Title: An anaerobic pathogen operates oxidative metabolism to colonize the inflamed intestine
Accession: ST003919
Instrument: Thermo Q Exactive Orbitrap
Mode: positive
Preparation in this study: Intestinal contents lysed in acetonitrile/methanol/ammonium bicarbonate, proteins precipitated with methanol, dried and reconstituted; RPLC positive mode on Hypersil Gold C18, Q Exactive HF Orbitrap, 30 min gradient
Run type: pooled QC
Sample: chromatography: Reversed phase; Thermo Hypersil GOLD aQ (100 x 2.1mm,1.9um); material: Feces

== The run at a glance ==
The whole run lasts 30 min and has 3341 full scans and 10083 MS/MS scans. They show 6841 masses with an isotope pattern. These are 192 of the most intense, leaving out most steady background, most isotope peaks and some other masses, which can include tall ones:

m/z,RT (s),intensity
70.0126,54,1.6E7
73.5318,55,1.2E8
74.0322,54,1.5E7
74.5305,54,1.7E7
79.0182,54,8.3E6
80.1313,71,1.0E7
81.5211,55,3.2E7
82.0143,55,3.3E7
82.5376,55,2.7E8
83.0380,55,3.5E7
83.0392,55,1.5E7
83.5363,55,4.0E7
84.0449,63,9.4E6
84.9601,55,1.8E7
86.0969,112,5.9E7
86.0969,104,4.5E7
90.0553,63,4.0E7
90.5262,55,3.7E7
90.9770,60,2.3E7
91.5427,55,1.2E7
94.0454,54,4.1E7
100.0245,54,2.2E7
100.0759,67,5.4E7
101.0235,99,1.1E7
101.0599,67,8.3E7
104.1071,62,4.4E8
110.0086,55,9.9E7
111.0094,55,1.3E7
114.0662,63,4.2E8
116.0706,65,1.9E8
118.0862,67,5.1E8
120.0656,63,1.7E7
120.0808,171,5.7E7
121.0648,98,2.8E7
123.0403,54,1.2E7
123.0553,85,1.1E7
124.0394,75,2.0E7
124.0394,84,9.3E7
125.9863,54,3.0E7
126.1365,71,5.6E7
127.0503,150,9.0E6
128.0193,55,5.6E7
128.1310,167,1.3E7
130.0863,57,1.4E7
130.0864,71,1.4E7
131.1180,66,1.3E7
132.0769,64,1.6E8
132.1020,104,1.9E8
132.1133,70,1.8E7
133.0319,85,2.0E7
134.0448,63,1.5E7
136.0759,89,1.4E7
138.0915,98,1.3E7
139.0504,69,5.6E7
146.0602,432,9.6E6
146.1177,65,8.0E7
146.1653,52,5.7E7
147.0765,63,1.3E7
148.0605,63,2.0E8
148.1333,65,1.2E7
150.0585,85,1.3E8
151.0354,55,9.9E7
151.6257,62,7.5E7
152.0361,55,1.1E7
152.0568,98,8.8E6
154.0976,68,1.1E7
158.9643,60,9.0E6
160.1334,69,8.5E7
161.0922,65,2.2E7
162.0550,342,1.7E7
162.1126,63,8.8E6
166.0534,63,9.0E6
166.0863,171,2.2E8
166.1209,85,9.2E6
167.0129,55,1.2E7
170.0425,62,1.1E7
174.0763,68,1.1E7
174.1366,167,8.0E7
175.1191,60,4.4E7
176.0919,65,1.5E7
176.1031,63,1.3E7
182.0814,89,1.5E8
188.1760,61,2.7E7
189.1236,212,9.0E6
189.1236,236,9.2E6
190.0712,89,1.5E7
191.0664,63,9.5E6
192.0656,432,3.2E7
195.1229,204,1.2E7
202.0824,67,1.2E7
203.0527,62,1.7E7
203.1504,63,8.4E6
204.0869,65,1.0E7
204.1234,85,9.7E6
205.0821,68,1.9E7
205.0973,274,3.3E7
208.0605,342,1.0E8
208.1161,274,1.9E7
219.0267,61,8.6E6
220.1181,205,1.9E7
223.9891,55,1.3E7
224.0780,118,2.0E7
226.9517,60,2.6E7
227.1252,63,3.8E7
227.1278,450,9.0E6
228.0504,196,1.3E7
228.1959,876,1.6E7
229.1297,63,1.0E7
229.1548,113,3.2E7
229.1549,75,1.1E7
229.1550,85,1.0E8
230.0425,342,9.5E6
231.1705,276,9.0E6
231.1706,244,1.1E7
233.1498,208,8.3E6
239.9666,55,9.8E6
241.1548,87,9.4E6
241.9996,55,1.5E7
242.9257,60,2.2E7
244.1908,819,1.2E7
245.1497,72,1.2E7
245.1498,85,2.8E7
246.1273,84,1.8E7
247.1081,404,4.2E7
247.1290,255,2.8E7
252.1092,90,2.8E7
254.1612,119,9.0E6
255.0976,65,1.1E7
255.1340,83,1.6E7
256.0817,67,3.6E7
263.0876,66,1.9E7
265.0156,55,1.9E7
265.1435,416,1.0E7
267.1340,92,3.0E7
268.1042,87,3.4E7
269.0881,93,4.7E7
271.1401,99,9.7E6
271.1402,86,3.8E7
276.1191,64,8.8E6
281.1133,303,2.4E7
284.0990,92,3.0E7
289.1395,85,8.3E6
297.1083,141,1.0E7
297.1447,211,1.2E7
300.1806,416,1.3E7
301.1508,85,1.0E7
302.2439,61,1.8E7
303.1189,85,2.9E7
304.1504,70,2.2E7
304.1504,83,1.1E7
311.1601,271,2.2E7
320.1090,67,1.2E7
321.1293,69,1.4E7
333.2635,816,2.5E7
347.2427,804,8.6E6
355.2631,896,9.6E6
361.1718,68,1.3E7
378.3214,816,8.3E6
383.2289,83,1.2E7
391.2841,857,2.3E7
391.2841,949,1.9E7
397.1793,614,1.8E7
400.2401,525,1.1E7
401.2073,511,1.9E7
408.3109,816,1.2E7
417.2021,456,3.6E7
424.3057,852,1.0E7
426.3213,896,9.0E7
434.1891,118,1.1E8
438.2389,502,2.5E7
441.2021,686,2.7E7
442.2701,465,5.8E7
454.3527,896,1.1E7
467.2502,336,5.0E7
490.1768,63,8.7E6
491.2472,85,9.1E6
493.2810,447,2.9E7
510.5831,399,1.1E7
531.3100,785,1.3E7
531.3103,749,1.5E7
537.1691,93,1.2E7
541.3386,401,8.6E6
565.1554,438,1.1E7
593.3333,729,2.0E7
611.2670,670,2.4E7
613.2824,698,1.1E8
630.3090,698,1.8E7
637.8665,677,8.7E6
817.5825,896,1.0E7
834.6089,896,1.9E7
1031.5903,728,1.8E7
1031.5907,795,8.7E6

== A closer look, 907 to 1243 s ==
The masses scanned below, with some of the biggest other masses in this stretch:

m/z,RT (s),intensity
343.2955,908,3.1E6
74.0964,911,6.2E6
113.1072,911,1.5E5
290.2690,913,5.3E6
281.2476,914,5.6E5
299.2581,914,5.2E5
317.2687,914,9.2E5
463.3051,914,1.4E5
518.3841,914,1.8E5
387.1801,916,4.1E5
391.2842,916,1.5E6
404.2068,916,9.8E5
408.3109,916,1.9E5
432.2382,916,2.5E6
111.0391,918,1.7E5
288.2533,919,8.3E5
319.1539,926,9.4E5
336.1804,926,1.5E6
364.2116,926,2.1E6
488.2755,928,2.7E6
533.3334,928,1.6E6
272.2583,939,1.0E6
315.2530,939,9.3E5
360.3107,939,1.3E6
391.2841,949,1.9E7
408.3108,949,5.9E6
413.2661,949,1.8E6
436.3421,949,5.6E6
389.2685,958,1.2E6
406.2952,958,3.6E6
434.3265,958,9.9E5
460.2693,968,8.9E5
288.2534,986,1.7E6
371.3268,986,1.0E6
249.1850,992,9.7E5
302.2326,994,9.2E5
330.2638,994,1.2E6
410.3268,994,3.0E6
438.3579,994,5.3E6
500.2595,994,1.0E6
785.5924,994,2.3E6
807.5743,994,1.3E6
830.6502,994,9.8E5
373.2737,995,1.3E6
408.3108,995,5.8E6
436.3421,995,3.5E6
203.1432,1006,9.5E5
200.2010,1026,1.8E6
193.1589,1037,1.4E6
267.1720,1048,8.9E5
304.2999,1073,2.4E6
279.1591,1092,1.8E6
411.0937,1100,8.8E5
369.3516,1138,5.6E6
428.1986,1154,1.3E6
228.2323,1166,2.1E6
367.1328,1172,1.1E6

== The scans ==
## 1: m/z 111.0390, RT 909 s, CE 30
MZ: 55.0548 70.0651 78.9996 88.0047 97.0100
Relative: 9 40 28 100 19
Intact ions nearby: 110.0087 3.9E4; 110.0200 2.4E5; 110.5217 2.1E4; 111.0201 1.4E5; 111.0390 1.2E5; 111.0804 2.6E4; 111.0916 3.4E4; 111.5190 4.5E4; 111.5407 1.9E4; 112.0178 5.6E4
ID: Formula: undetermined. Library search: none. The spectrum may be mixed.

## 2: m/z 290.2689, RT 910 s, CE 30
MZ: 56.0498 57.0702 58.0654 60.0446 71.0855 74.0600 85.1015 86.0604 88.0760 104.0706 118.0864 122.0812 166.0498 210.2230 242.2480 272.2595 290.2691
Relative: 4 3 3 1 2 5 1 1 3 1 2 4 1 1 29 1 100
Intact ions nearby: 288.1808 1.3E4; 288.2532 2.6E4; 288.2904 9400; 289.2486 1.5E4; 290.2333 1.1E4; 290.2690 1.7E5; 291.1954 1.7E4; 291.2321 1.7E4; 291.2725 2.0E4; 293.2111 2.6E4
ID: Composition C16H36NO3+; not identified further. (p = 0.99). Class: Organonitrogen compounds.
Assigned peaks:
- 290.2691 = C16H36NO3+ precursor
- 272.2595 = C16H34NO2+ loss of H2O
- 242.2480 = C15H32NO+ loss of CH4O2
- 122.0812 = C4H12NO3+
- 118.0864 = C5H12NO2+
- 88.0760 = C4H10NO+
- 74.0600 = C3H8NO+
- 71.0855 = C5H11+
- 58.0654 = C3H8N+
- 57.0702 = C4H9+
- 56.0498 = C3H6N+

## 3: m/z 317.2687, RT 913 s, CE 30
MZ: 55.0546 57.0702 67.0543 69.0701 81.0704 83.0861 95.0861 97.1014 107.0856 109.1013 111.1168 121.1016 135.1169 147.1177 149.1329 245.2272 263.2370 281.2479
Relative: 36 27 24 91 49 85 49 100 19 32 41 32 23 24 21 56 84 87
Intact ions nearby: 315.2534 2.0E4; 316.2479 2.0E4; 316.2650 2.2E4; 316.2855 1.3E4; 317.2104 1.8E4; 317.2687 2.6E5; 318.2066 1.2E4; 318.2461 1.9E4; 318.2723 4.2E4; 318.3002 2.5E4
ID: C18H37O4+; most likely C18H36O4 as [M+H]+. No structure assigned. (p = 0.94). Class: Fatty Acyls.
Assigned peaks:
- 281.2479 = C18H33O2+ loss of 2 H2O
- 263.2370 = C18H31O+ loss of 3 H2O
- 245.2272 = C18H29+
- 149.1329 = C11H17+
- 147.1177 = C11H15+
- 135.1169 = C10H15+
- 121.1016 = C9H13+
- 111.1168 = C8H15+
- 109.1013 = C8H13+
- 107.0856 = C8H11+
- 97.1014 = C7H13+
- 95.0861 = C7H11+
- 83.0861 = C6H11+
- 81.0704 = C6H9+
- 69.0701 = C5H9+
- 67.0543 = C5H7+
- 57.0702 = C4H9+
- 55.0546 = C4H7+

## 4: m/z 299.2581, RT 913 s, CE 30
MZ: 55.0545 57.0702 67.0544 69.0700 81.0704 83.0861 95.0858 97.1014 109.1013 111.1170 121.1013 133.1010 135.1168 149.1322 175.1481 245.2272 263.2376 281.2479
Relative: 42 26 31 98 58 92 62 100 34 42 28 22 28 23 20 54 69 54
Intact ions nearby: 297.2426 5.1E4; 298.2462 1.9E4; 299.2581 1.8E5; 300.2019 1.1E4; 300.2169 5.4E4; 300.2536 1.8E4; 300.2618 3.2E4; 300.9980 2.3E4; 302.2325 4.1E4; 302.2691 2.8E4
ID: Elutes with scan 3, and the two masses fit one molecule, C18H36O4, as [M+H]+ there and [M+H-H2O]+ here. That would make the ion C18H35O3+.
Assigned peaks:
- 281.2479 = C18H33O2+ loss of H2O
- 263.2376 = C18H31O+ loss of 2 H2O
- 245.2272 = C18H29+ loss of 3 H2O
- 149.1322 = C11H17+
- 135.1168 = C10H15+
- 133.1010 = C10H13+
- 121.1013 = C9H13+
- 111.1170 = C8H15+
- 109.1013 = C8H13+
- 97.1014 = C7H13+
- 95.0858 = C7H11+
- 83.0861 = C6H11+
- 81.0704 = C6H9+
- 69.0700 = C5H9+
- 67.0544 = C5H7+
- 57.0702 = C4H9+
- 55.0545 = C4H7+

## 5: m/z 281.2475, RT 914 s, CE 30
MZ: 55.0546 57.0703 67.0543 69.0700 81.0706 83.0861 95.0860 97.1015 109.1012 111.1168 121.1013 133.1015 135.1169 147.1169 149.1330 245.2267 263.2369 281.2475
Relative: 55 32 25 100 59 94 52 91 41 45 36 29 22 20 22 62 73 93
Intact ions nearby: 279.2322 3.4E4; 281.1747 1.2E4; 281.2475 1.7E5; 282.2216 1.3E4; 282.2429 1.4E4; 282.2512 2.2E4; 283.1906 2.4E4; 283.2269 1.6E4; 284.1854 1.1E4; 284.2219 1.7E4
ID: Comes out with scan 3, and together they fit one molecule, C18H36O4, as [M+H]+ there and [M+H-2H2O]+ here. That would make the ion C18H33O2+.
Assigned peaks:
- 281.2475 = C18H33O2+ precursor
- 263.2369 = C18H31O+ loss of H2O
- 245.2267 = C18H29+ loss of 2 H2O
- 149.1330 = C11H17+
- 147.1169 = C11H15+
- 135.1169 = C10H15+
- 133.1015 = C10H13+
- 121.1013 = C9H13+
- 111.1168 = C8H15+
- 109.1012 = C8H13+
- 97.1015 = C7H13+
- 95.0860 = C7H11+
- 83.0861 = C6H11+
- 81.0706 = C6H9+
- 69.0700 = C5H9+
- 67.0543 = C5H7+
- 57.0703 = C4H9+
- 55.0546 = C4H7+

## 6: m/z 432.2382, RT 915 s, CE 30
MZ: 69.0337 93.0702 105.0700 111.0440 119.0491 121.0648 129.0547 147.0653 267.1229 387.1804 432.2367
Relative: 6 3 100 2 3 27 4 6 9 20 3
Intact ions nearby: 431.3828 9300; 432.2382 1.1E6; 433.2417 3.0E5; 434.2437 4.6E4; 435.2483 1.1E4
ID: Best ion formula, uncertain: C24H34NO6+. (p = 0.85).
Assigned peaks:
- 432.2367 = C24H34NO6+ precursor
- 387.1804 = C22H27O6+ loss of C2H7N
- 267.1229 = C14H19O5+
- 147.0653 = C6H11O4+
- 121.0648 = C8H9O+
- 105.0700 = C8H9+
- 69.0337 = C4H5O+

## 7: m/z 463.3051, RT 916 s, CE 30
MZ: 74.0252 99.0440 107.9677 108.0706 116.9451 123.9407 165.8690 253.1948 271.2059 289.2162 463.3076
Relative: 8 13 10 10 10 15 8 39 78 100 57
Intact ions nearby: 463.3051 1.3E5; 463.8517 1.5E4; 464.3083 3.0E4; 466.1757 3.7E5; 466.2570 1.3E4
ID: C27H43O6+; most likely C27H42O6 as [M+H]+. No structure assigned. (p = 0.95).
Assigned peaks:
- 463.3076 = C27H43O6+ precursor
- 289.2162 = C19H29O2+
- 271.2059 = C19H27O+
- 253.1948 = C19H25+
- 99.0440 = C5H7O2+

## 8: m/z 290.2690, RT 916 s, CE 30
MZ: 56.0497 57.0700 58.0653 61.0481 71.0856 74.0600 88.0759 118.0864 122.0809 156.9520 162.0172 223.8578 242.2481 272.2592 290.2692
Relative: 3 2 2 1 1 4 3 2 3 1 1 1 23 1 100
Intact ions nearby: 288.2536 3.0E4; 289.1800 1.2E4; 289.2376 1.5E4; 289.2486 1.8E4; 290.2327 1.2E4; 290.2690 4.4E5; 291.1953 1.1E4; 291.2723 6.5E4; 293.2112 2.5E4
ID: Composition C16H36NO3+; not identified further. (p = 0.99). Class: Organonitrogen compounds.
Assigned peaks:
- 290.2692 = C16H36NO3+ precursor
- 272.2592 = C16H34NO2+ loss of H2O
- 242.2481 = C15H32NO+ loss of CH4O2
- 122.0809 = C4H12NO3+
- 118.0864 = C5H12NO2+
- 88.0759 = C4H10NO+
- 74.0600 = C3H8NO+
- 71.0856 = C5H11+
- 58.0653 = C3H8N+
- 57.0700 = C4H9+
- 56.0497 = C3H6N+

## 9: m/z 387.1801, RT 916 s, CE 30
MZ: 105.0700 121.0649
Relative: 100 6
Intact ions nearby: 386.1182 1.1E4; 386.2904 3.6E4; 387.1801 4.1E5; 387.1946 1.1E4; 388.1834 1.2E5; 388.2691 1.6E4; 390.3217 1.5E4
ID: Comes out with scan 6, which has this ion among its fragments, so it may be a piece formed before the scan. Without that clue: Composition C22H27O6+; not identified further. (p = 0.99).
Assigned peaks:
- 121.0649 = C8H9O+
- 105.0700 = C8H9+

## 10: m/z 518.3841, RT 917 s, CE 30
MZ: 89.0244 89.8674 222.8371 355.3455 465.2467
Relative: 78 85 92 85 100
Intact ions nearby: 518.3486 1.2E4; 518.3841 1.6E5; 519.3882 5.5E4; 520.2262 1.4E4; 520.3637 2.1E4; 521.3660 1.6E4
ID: Best ion formula, uncertain: C31H52NO5+. Much of the strong signal is not assigned to this ion.

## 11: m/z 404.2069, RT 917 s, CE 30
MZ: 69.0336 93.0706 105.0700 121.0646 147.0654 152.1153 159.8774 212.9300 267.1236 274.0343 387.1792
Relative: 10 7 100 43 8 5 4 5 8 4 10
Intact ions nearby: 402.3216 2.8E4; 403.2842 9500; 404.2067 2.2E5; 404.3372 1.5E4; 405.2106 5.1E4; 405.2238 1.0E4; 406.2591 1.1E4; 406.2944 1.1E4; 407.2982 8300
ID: C22H30NO6+; most likely C22H26O6 as [M+NH4]+. No structure assigned. (p = 0.94).
Chance of each structure for C22H26O6 [M+NH4]+:
- 0.47 Cc1ccc(C2OC3COC(c4ccc(C)cc4)OC3C(C(O)CO)O2)cc1
- 0.09 Cc1ccc(C2OCC(C(O)C(O)C3COC(c4ccc(C)cc4)O3)O2)cc1
- 0.04 Cc1ccccc1C1OC2COC(c3ccccc3C)OC2C(C(O)CO)O1
- 0.03 Cc1ccc(C2OCC(C3OC(c4ccc(C)cc4)OC3C(O)CO)O2)cc1
- 0.37 something else
Assigned peaks:
- 267.1236 = C14H19O5+
- 147.0654 = C6H11O4+
- 121.0646 = C8H9O+
- 105.0700 = C8H9+
- 93.0706 = C7H9+
- 69.0336 = C4H5O+

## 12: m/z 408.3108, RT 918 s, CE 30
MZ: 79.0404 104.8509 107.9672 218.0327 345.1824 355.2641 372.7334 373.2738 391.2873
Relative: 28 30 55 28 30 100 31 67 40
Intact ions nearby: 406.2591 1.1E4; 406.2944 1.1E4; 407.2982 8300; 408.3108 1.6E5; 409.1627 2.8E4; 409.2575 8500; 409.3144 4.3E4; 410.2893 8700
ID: Tentatively 12-Ketolithocholic acid, CC(CCC(=O)O)C1CCC2C3CCC4CC(O)CCC4(C)C3CC(=O)C12C or a related isomer (C24H38O4, [M+NH4]+).

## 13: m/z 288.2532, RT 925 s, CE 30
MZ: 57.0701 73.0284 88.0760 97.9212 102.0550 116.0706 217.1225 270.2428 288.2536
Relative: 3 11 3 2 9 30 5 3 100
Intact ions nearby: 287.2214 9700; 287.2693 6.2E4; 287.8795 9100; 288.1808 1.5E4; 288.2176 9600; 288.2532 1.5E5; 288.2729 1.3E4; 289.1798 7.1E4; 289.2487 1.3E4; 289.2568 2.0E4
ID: C16H34NO3+; most likely C16H33NO3 as [M+H]+. No structure assigned. (p = 0.89). Class: Carboxylic acids and derivatives.
Chance of each structure for C16H33NO3 [M+H]+:
- 0.11 2-(dodecylamino)-3-hydroxybutanoic acid, CCCCCCCCCCCCNC(C(=O)O)C(C)O
- 0.08 Lauryl diethanolamide, CCCCCCCCCCCC(=O)N(CCO)CCO
- 0.81 something else
Assigned peaks:
- 288.2536 = C16H34NO3+ precursor
- 270.2428 = C16H32NO2+ loss of H2O
- 116.0706 = C5H10NO2+
- 102.0550 = C4H8NO2+
- 88.0760 = C4H10NO+
- 73.0284 = C3H5O2+
- 57.0701 = C4H9+

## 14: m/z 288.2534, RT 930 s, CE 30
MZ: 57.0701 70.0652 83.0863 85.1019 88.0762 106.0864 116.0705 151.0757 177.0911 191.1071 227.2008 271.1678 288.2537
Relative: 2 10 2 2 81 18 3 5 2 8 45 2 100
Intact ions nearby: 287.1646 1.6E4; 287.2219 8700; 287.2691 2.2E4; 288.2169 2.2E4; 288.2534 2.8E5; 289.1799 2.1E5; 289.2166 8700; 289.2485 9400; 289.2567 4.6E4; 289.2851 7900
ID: Tentative: Lauryl diethanolamide (C16H33NO3, [M+H]+), CCCCCCCCCCCC(=O)N(CCO)CCO, or a close isomer. Chain, branch and double-bond positions are not determined. (Lipids and lipid-like molecules / Fatty Acyls).
Assigned peaks:
- 288.2537 = C16H34NO3+ precursor
- 227.2008 = C14H27O2+ loss of C2H7NO
- 106.0864 = C4H12NO2+
- 88.0762 = C4H10NO+
- 85.1019 = C6H13+
- 83.0863 = C6H11+
- 70.0652 = C4H8N+

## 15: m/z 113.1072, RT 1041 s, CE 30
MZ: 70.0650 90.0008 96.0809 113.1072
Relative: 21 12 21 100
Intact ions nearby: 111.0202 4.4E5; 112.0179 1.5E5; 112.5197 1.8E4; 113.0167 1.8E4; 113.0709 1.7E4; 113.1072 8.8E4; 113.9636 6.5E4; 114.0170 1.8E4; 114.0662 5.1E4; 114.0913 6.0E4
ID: Composition C6H13N2+; not identified further. (p = 0.97).
Assigned peaks:
- 113.1072 = C6H13N2+ precursor
- 96.0809 = C6H10N+ loss of NH3
- 70.0650 = C4H8N+ loss of C2H5N

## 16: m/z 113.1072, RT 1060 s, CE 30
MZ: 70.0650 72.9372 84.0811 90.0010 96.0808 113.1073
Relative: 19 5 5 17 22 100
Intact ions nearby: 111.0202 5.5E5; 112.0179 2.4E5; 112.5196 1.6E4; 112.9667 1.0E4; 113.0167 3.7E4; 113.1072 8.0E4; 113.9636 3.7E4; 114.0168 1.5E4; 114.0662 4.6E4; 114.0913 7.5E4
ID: Composition C6H13N2+; not identified further. (p = 0.97).
Assigned peaks:
- 113.1073 = C6H13N2+ precursor
- 96.0808 = C6H10N+ loss of NH3
- 84.0811 = C5H10N+ loss of CH3N
- 70.0650 = C4H8N+ loss of C2H5N

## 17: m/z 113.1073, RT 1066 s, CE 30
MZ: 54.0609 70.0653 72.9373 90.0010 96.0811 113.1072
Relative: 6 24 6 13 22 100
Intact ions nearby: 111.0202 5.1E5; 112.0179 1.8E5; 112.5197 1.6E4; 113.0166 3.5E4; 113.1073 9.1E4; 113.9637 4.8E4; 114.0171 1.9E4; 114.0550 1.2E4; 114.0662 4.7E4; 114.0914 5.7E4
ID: Composition C6H13N2+; not identified further. (p = 0.97).
Assigned peaks:
- 113.1072 = C6H13N2+ precursor
- 96.0811 = C6H10N+ loss of NH3
- 70.0653 = C4H8N+ loss of C2H5N

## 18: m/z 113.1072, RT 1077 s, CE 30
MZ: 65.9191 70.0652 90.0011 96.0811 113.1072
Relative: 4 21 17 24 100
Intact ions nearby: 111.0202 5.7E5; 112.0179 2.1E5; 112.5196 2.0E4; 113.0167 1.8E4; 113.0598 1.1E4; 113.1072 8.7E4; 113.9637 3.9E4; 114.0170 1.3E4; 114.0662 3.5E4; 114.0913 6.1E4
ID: Composition C6H13N2+; not identified further. (p = 0.97).
Assigned peaks:
- 113.1072 = C6H13N2+ precursor
- 96.0811 = C6H10N+ loss of NH3
- 70.0652 = C4H8N+ loss of C2H5N

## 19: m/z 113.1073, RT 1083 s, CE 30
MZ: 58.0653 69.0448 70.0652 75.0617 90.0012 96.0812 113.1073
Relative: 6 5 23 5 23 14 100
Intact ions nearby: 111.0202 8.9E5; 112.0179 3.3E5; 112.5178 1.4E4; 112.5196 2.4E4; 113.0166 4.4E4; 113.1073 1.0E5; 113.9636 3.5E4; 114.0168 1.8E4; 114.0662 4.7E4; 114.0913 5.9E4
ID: Composition C6H13N2+; not identified further. (p = 0.97).
Assigned peaks:
- 113.1073 = C6H13N2+ precursor
- 96.0812 = C6H10N+ loss of NH3
- 70.0652 = C4H8N+ loss of C2H5N
- 69.0448 = C3H5N2+ loss of C3H8
- 58.0653 = C3H8N+ loss of C3H5N

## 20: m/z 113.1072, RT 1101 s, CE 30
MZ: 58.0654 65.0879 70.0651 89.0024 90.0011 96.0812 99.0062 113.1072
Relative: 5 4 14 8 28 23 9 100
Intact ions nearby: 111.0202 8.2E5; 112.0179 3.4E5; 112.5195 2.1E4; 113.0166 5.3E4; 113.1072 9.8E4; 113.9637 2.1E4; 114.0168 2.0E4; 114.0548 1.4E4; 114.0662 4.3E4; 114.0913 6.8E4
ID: Composition C6H13N2+; not identified further.

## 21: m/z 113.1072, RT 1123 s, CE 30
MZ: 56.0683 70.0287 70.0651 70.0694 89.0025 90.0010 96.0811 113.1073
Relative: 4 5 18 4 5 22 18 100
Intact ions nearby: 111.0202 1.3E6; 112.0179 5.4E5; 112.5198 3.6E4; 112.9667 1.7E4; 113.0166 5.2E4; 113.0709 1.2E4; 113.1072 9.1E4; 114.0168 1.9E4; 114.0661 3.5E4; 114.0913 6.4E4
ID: Composition C6H13N2+; not identified further. The spectrum may be mixed.

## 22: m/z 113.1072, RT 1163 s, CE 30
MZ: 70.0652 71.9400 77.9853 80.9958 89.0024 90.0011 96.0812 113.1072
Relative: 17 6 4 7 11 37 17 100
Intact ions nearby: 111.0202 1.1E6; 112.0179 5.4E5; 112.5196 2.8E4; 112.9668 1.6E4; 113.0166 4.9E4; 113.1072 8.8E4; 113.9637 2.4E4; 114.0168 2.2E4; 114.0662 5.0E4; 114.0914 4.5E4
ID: Composition C6H13N2+; not identified further. This ion alone may not settle the call. The spectrum may be mixed.

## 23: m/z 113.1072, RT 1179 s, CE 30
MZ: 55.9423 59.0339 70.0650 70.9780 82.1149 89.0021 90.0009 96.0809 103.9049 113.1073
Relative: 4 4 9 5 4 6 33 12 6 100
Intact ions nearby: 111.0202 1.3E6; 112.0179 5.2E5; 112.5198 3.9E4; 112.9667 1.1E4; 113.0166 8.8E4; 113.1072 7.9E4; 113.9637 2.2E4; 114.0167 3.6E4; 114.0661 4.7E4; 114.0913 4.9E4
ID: Best ion formula, uncertain: C6H13N2+. This ion alone may not settle the call. The spectrum may be mixed.

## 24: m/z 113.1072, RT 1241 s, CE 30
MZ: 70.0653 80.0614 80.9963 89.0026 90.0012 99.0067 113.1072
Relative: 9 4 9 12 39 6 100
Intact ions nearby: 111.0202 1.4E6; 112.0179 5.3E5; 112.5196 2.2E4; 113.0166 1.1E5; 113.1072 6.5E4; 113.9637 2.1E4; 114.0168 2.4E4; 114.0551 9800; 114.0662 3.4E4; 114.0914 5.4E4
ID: Best ion formula, uncertain: C6H13N2+. This ion alone may not settle the call. The spectrum may be mixed.

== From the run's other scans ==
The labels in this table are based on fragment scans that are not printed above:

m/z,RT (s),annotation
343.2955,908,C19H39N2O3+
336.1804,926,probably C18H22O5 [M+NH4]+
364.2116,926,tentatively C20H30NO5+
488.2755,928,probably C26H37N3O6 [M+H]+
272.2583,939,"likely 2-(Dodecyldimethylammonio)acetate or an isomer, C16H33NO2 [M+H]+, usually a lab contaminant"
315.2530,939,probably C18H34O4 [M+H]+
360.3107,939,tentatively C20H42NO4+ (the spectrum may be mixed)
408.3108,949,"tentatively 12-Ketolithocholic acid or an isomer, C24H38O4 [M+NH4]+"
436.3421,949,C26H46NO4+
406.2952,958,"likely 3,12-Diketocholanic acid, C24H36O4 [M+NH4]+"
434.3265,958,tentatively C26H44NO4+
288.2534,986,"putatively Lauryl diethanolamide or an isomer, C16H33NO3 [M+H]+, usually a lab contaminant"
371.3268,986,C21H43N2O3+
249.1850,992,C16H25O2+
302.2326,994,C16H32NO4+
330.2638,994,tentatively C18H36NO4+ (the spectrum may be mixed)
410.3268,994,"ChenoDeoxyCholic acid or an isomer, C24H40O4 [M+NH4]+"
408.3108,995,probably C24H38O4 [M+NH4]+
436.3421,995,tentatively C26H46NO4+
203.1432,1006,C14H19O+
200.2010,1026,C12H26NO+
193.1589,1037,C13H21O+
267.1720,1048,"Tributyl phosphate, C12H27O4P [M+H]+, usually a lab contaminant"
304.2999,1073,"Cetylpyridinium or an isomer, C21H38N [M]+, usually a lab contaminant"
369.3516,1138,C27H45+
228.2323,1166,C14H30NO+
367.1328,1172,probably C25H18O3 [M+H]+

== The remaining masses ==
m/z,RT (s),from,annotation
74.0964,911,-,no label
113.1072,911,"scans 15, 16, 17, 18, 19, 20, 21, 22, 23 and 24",C6H13N2+
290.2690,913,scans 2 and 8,C16H36NO3+
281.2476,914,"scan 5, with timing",probably [M+H-2H2O]+ of the molecule that gives 317.2687 (C18H36O4)
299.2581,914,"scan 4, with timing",probably [M+H-H2O]+ of the molecule that gives 317.2687 (C18H36O4)
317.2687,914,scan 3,probably C18H36O4 [M+H]+
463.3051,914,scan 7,probably C27H42O6 [M+H]+
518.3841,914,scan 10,tentatively C31H52NO5+ (the spectrum may be mixed)
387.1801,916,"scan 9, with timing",probably [M+H]+ of the molecule that gives 404.2068 (C22H26O6)
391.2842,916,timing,probably [M+H]+ of the molecule that gives 408.3109 (tentatively 12-Ketolithocholic acid or an isomer)
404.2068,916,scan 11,probably C22H26O6 [M+NH4]+
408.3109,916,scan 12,"tentatively 12-Ketolithocholic acid or an isomer, C24H38O4 [M+NH4]+"
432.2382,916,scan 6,tentatively C24H34NO6+
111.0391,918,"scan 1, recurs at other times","no label (perhaps background, or a peak's tail)"
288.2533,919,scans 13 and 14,"tentatively Lauryl diethanolamide or an isomer, C16H33NO3 [M+H]+, usually a lab contaminant"
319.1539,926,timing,probably [M+H]+ of the molecule that gives 336.1804 (C18H22O5)
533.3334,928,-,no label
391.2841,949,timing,probably [M+H]+ of the molecule that gives 408.3108 (tentatively 12-Ketolithocholic acid or an isomer)
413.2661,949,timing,probably [M+Na]+ of the molecule that gives 408.3108 (tentatively 12-Ketolithocholic acid or an isomer)
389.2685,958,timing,"probably [M+H]+ of the molecule that gives 406.2952 (likely 3,12-Diketocholanic acid)"
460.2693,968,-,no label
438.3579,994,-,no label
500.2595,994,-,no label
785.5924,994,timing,probably [2M+H]+ of the molecule that gives 410.3268 (ChenoDeoxyCholic acid or an isomer)
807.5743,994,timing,probably [2M+Na]+ of the molecule that gives 410.3268 (ChenoDeoxyCholic acid or an isomer)
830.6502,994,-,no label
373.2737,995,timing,probably [M+H-H2O]+ of the molecule that gives 408.3108 (C24H38O4)
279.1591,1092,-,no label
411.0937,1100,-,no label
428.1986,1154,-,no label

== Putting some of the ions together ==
- At 914 s, 3 masses probably come from one molecule, C18H36O4: 317.2687 [M+H]+, 299.2581 [M+H-H2O]+ and 281.2476 [M+H-2H2O]+.
- At 916 s, 2 masses probably come from one molecule, tentatively 12-Ketolithocholic acid or an isomer (C24H38O4): 408.3109 [M+NH4]+ and 391.2842 [M+H]+.
- At 916 s, 2 masses probably come from one molecule, C22H26O6: 404.2068 [M+NH4]+ and 387.1801 [M+H]+.
- At 926 s, 2 masses probably come from one molecule, C18H22O5: 336.1804 [M+NH4]+ and 319.1539 [M+H]+.
- At 949 s, 3 masses probably come from one molecule, tentatively 12-Ketolithocholic acid or an isomer (C24H38O4): 408.3108 [M+NH4]+, 391.2841 [M+H]+ and 413.2661 [M+Na]+.
- At 958 s, 2 masses probably come from one molecule, likely 3,12-Diketocholanic acid (C24H36O4): 406.2952 [M+NH4]+ and 389.2685 [M+H]+.
- At 994 s, 3 masses probably come from one molecule, ChenoDeoxyCholic acid or an isomer (C24H40O4): 410.3268 [M+NH4]+, 785.5924 [2M+H]+ and 807.5743 [2M+Na]+.
- At 995 s, 2 masses probably come from one molecule, C24H38O4: 408.3108 [M+NH4]+ and 373.2737 [M+H-H2O]+.